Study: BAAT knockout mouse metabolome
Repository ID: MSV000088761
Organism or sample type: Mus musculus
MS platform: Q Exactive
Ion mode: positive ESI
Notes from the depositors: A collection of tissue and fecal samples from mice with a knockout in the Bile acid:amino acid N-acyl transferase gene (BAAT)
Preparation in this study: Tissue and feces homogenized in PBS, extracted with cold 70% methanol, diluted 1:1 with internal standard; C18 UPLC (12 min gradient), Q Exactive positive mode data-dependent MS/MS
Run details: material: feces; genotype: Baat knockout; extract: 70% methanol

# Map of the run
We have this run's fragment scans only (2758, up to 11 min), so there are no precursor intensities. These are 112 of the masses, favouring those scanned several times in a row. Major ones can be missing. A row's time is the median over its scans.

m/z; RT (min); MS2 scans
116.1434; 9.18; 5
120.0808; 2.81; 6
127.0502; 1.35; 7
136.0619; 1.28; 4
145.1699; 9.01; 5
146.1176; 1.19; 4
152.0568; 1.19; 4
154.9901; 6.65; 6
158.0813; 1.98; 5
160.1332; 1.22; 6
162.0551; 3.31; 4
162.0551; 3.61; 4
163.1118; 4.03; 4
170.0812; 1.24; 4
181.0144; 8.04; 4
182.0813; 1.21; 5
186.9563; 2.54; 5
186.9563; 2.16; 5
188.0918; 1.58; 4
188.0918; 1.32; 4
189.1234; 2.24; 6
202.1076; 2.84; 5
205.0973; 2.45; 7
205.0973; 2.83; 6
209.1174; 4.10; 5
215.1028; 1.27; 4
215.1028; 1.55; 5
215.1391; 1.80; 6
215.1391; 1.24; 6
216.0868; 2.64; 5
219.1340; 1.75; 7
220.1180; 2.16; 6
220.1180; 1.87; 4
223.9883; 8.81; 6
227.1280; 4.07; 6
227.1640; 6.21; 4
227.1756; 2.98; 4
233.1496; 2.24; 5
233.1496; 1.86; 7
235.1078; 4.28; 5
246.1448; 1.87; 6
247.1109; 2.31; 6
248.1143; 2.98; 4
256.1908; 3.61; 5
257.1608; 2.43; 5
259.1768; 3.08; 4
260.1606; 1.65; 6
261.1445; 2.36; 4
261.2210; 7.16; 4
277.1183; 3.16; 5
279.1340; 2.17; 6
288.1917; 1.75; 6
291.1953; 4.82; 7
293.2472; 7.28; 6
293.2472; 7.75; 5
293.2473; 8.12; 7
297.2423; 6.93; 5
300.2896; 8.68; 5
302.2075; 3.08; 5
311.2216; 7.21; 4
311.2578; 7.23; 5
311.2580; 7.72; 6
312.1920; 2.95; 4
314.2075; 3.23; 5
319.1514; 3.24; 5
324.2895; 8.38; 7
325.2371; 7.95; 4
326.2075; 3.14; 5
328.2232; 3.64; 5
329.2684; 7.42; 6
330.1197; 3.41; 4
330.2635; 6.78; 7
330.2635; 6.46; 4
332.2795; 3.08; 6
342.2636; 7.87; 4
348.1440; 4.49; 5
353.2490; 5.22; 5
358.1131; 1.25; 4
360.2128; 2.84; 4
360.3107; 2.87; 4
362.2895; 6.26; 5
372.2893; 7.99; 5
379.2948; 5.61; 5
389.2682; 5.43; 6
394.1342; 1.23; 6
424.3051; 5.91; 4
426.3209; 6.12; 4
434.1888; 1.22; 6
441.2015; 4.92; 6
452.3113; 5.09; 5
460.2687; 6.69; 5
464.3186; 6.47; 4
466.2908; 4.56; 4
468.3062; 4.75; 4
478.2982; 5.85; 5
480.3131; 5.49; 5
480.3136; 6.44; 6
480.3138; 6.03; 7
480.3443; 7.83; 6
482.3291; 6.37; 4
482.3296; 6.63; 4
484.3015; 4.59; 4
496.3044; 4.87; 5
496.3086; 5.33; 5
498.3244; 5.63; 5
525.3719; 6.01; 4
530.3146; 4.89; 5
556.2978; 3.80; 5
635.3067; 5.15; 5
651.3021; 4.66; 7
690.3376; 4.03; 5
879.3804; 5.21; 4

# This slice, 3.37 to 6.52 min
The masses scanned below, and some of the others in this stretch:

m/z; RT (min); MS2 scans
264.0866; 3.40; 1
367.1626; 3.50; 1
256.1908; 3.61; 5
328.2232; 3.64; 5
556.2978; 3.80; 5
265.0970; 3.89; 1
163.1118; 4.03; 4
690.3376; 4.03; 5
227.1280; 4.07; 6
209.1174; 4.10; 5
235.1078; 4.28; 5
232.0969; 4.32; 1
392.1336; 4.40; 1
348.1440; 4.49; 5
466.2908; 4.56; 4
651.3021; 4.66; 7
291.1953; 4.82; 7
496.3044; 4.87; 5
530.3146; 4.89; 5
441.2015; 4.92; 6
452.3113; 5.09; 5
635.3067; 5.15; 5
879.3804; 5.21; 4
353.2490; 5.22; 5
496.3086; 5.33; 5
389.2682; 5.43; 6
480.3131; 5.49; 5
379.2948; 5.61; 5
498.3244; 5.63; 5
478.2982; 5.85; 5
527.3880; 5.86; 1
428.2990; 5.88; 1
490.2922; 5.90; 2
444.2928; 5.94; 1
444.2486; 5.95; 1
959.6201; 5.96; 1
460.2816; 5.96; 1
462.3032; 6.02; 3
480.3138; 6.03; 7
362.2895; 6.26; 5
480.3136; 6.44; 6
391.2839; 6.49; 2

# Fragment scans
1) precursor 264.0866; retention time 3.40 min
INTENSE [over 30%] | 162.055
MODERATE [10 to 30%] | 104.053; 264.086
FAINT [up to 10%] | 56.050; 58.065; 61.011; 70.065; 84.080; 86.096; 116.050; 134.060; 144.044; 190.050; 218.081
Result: Tentative composition C13H14NO5+. May be an in-source fragment.
Peak formulas, by exact mass: m/z 264.086 precursor | m/z 190.050 C10H8NO3+ | m/z 162.055 C9H8NO2+ | m/z 144.044 C9H6NO+ | m/z 134.060 C8H8NO+ | m/z 70.065 C4H8N+ | m/z 56.050 C3H6N+

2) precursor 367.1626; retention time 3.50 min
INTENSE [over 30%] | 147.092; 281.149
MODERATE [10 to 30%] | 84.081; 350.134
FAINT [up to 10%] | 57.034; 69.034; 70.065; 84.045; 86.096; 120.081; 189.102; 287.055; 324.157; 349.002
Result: Ion formula C16H28KN2O5+; adduct and structure open. This ion alone may not settle the call.
Peak formulas, by exact mass: m/z 324.157 C15H27KNO4+ | m/z 281.149 C14H21N2O4+ | m/z 189.102 C11H13N2O+ | m/z 147.092 C9H11N2+ | m/z 120.081 C8H10N+ | m/z 86.096 C5H12N+ | m/z 84.081 C5H10N+ | m/z 84.045 C4H6NO+ | m/z 70.065 C4H8N+ | m/z 69.034 C4H5O+ | m/z 57.034 C3H5O+

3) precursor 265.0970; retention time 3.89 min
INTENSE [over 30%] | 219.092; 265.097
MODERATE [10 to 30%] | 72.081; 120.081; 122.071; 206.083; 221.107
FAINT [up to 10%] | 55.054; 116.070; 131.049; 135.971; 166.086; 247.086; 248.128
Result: Ion C16H13N2O2+, likely [M+H]+ of C16H12N2O2; structure open.
Peak formulas, by exact mass: m/z 265.097 precursor | m/z 247.086 C16H11N2O+ | m/z 221.107 C15H13N2+ | m/z 219.092 C15H11N2+ | m/z 206.083 C14H10N2+• | m/z 131.049 C9H7O+ | m/z 55.054 C4H7+

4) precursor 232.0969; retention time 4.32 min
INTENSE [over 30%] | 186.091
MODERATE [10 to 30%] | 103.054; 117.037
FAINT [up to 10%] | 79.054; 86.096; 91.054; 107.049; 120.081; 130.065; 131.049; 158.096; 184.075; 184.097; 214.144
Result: Ion formula C13H14NO3+; adduct and structure open.
Candidates for C13H13NO3 [M+H]+, with the chance of each: 2-(furan-2-ylamino)-3-phenylpropanoic acid, O=C(O)C(Cc1ccccc1)Nc1ccco1, p=0.08 | O=C(O)C(Cc1ccccc1)N1CC=CC1=O (in silico), p=0.04 | none of these, p=0.88
Peak formulas, by exact mass: m/z 186.091 C12H12NO+ | m/z 184.075 C12H10NO+ | m/z 131.049 C9H7O+ | m/z 130.065 C9H8N+ | m/z 120.081 C8H10N+ | m/z 107.049 C7H7O+ | m/z 103.054 C8H7+ | m/z 91.054 C7H7+ | m/z 79.054 C6H7+

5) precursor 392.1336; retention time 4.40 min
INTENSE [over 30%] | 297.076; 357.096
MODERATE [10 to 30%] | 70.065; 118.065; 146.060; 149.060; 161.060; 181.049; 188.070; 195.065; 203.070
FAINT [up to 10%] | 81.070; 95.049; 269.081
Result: Ion formula C19H22NO8+; adduct and structure open.
Peak formulas, by exact mass: m/z 357.096 C19H17O7+ | m/z 297.076 C17H13O5+ | m/z 269.081 C16H13O4+ | m/z 203.070 C12H11O3+ | m/z 195.065 C10H11O4+ | m/z 188.070 C11H10NO2+ | m/z 181.049 C9H9O4+ | m/z 161.060 C10H9O2+ | m/z 149.060 C9H9O2+ | m/z 95.049 C6H7O+ | m/z 81.070 C6H9+

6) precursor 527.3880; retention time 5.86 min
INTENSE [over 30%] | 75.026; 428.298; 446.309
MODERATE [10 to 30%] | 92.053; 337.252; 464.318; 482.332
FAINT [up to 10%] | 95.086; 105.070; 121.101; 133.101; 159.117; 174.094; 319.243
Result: Ion C29H55N2O4S+, likely [M+NH4]+ of C29H51NO4S; structure open.
Peak formulas, by exact mass: m/z 464.318 C27H46NO3S+ | m/z 446.309 C27H44NO2S+ | m/z 428.298 C27H42NOS+ | m/z 337.252 C16H37N2O3S+ | m/z 174.094 C8H16NOS+ | m/z 159.117 C12H15+ | m/z 133.101 C10H13+ | m/z 121.101 C9H13+ | m/z 105.070 C8H9+ | m/z 95.086 C7H11+ | m/z 92.053 C3H10NS+ | m/z 75.026 C3H7S+

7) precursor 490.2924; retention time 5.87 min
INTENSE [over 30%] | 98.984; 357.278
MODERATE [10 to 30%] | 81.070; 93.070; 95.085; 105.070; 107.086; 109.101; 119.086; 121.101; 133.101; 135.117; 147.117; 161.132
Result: Tentative composition C24H45NO7P+.
Peak formulas, by exact mass: m/z 161.132 C12H17+ | m/z 147.117 C11H15+ | m/z 135.117 C10H15+ | m/z 133.101 C10H13+ | m/z 121.101 C9H13+ | m/z 119.086 C9H11+ | m/z 109.101 C8H13+ | m/z 107.086 C8H11+ | m/z 105.070 C8H9+ | m/z 98.984 H4O4P+ | m/z 95.085 C7H11+ | m/z 93.070 C7H9+ | m/z 81.070 C6H9+

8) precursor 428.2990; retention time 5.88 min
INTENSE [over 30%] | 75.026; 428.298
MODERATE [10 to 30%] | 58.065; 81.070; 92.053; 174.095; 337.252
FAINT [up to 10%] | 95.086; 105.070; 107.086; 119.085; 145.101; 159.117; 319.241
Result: Tentative composition C27H42NOS+.
Candidates for C27H45NO3S [M+H-2H2O]+, with the chance of each: CSCCNC(=O)CCC(C)C1CCC2C3C=CC4CC(O)CCC4(C)C3CC(O)C12C (in silico), p=0.19 | none of these, p=0.81
Peak formulas, by exact mass: m/z 428.298 precursor | m/z 337.252 C24H33O+ | m/z 319.241 C24H31+ | m/z 174.095 C8H16NOS+ | m/z 159.117 C12H15+ | m/z 145.101 C11H13+ | m/z 119.085 C9H11+ | m/z 107.086 C8H11+ | m/z 105.070 C8H9+ | m/z 95.086 C7H11+ | m/z 92.053 C3H10NS+ | m/z 81.070 C6H9+ | m/z 75.026 C3H7S+ | m/z 58.065 C3H8N+

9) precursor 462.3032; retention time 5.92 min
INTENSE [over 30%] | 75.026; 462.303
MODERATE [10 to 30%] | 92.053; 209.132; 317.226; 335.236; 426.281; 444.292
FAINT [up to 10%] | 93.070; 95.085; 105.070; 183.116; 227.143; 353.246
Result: Tentative composition C27H44NO3S+.
Peak formulas, by exact mass: m/z 462.303 precursor | m/z 444.292 C27H42NO2S+ | m/z 426.281 C27H40NOS+ | m/z 353.246 C24H33O2+ | m/z 335.236 C24H31O+ | m/z 317.226 C24H29+ | m/z 227.143 C16H19O+ | m/z 209.132 C16H17+ | m/z 183.116 C14H15+ | m/z 105.070 C8H9+ | m/z 95.085 C7H11+ | m/z 93.070 C7H9+ | m/z 92.053 C3H10NS+ | m/z 75.026 C3H7S+

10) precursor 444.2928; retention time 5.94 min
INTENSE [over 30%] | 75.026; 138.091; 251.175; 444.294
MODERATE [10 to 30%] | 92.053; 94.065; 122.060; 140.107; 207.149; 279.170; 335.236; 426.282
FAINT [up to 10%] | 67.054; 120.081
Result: Tentatively CSCCNC(=O)CCC(C)C1CCC2C3C(=O)CC4CC(O)CCC4(C)C3CC(O)C12C (C27H45NO4S, [M+H-2H2O]+).
Peak formulas, by exact mass: m/z 444.294 precursor | m/z 426.282 C27H40NOS+ | m/z 335.236 C24H31O+ | m/z 140.107 C8H14NO+ | m/z 138.091 C8H12NO+ | m/z 122.060 C7H8NO+ | m/z 120.081 C8H10N+ | m/z 94.065 C6H8N+ | m/z 92.053 C3H10NS+ | m/z 75.026 C3H7S+ | m/z 67.054 C5H7+

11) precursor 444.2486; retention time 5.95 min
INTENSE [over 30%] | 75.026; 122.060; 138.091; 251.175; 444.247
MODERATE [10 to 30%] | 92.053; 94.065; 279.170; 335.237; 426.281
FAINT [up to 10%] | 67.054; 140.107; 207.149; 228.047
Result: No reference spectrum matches. No formula scored well. Fragments with one fitting formula: 140.107 C8H14NO+, 138.091 C8H12NO+, 122.060 C7H8NO+, 94.065 C6H8N+, 67.054 C5H7+.

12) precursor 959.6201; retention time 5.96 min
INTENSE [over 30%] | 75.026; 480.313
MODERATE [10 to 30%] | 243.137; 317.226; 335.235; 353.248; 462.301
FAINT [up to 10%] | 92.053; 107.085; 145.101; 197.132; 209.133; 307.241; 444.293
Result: Comes out with scan 10, and the two masses fit one molecule, C27H45NO4S, as [M+H-2H2O]+ there and [2M+H]+ here. That would make the ion C54H91N2O8S2+.
Peak formulas, by exact mass: m/z 480.313 C27H46NO4S+ | m/z 462.301 C30H40NO3+ | m/z 444.293 C27H42NO2S+ | m/z 307.241 C15H35N2O2S+ | m/z 243.137 C16H19O2+ | m/z 209.133 C16H17+ | m/z 197.132 C15H17+ | m/z 145.101 C11H13+ | m/z 107.085 C8H11+ | m/z 92.053 C3H10NS+ | m/z 75.026 C3H7S+

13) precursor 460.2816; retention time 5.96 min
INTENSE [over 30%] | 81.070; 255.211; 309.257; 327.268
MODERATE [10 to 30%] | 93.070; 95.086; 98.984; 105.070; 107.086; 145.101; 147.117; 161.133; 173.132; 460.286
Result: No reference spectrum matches. Candidate ion formulas, none certain: C23H43NO6P+, score 0.35. Fragments with one fitting formula: 173.132 C13H17+, 161.133 C12H17+, 147.117 C11H15+, 145.101 C11H13+, 107.086 C8H11+, 105.070 C8H9+, 95.086 C7H11+, 93.070 C7H9+, 81.070 C6H9+.

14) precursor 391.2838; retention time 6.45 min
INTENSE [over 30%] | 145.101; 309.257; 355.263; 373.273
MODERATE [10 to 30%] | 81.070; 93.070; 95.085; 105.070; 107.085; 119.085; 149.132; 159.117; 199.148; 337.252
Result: Neutral formula C24H38O4 ([M+H]+); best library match 12-Ketolithocholic acid, SMILES CC(CCC(=O)O)C1CCC2C3CCC4CC(O)CCC4(C)C3CC(=O)C12C.
Peak formulas, by exact mass: m/z 373.273 C24H37O3+ | m/z 355.263 C24H35O2+ | m/z 337.252 C24H33O+ | m/z 309.257 C23H33+ | m/z 199.148 C15H19+ | m/z 159.117 C12H15+ | m/z 149.132 C11H17+ | m/z 145.101 C11H13+ | m/z 119.085 C9H11+ | m/z 107.085 C8H11+ | m/z 105.070 C8H9+ | m/z 95.085 C7H11+ | m/z 93.070 C7H9+ | m/z 81.070 C6H9+

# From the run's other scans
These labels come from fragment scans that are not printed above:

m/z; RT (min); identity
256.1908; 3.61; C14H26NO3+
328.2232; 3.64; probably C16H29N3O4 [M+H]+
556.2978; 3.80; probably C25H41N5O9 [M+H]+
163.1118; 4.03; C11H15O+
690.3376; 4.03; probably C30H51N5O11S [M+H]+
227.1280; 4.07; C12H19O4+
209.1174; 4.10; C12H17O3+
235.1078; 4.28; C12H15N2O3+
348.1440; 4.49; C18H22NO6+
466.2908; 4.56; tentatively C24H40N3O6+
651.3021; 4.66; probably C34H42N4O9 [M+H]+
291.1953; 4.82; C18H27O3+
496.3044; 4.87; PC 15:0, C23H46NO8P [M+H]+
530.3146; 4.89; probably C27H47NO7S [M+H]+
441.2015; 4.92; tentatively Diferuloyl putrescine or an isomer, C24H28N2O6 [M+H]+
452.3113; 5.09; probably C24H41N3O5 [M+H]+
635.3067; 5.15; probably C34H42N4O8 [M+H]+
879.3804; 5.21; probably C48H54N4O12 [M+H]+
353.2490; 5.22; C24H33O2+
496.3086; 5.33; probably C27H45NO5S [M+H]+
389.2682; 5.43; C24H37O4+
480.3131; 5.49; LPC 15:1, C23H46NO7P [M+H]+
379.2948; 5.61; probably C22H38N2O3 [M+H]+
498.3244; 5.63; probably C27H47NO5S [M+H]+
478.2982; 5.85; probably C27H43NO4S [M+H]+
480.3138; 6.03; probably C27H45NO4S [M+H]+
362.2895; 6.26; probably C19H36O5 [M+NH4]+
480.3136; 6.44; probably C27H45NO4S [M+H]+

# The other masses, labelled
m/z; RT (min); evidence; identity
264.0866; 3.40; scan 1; tentatively C13H14NO5+
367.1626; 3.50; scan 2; probably C16H28KN2O5+
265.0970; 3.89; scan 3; probably C16H12N2O2 [M+H]+
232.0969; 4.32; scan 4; C13H14NO3+
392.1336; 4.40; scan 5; C19H22NO8+
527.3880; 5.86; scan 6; probably C29H51NO4S [M+NH4]+
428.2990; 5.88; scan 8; tentatively C27H42NOS+
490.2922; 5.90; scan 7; tentatively C24H45NO7P+
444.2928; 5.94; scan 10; tentatively CSCCNC(=O)CCC(C)C1CCC2C3C(=O)CC4CC(O)CCC4(C)C3CC(O)C12C, C27H45NO4S [M+H-2H2O]+
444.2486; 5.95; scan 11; unlabelled
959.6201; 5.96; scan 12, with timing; probably [2M+H]+ of the molecule that gives 444.2928 (C27H45NO4S)
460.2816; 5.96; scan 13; unlabelled
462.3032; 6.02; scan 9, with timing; probably [M+H-H2O]+ of the molecule that gives 480.3138 (C27H45NO4S)
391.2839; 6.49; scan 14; putatively 12-Ketolithocholic acid, C24H38O4 [M+H]+

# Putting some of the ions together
- At 5.94 min, 2 masses probably come from one molecule, tentatively CSCCNC(=O)CCC(C)C1CCC2C3C(=O)CC4CC(O)CCC4(C)C3CC(O)C12C (C27H45NO4S): 444.2928 [M+H-2H2O]+ and 959.6201 [2M+H]+.
- At 6.03 min, 2 masses probably come from one molecule, C27H45NO4S: 480.3138 [M+H]+ and 462.3032 [M+H-H2O]+.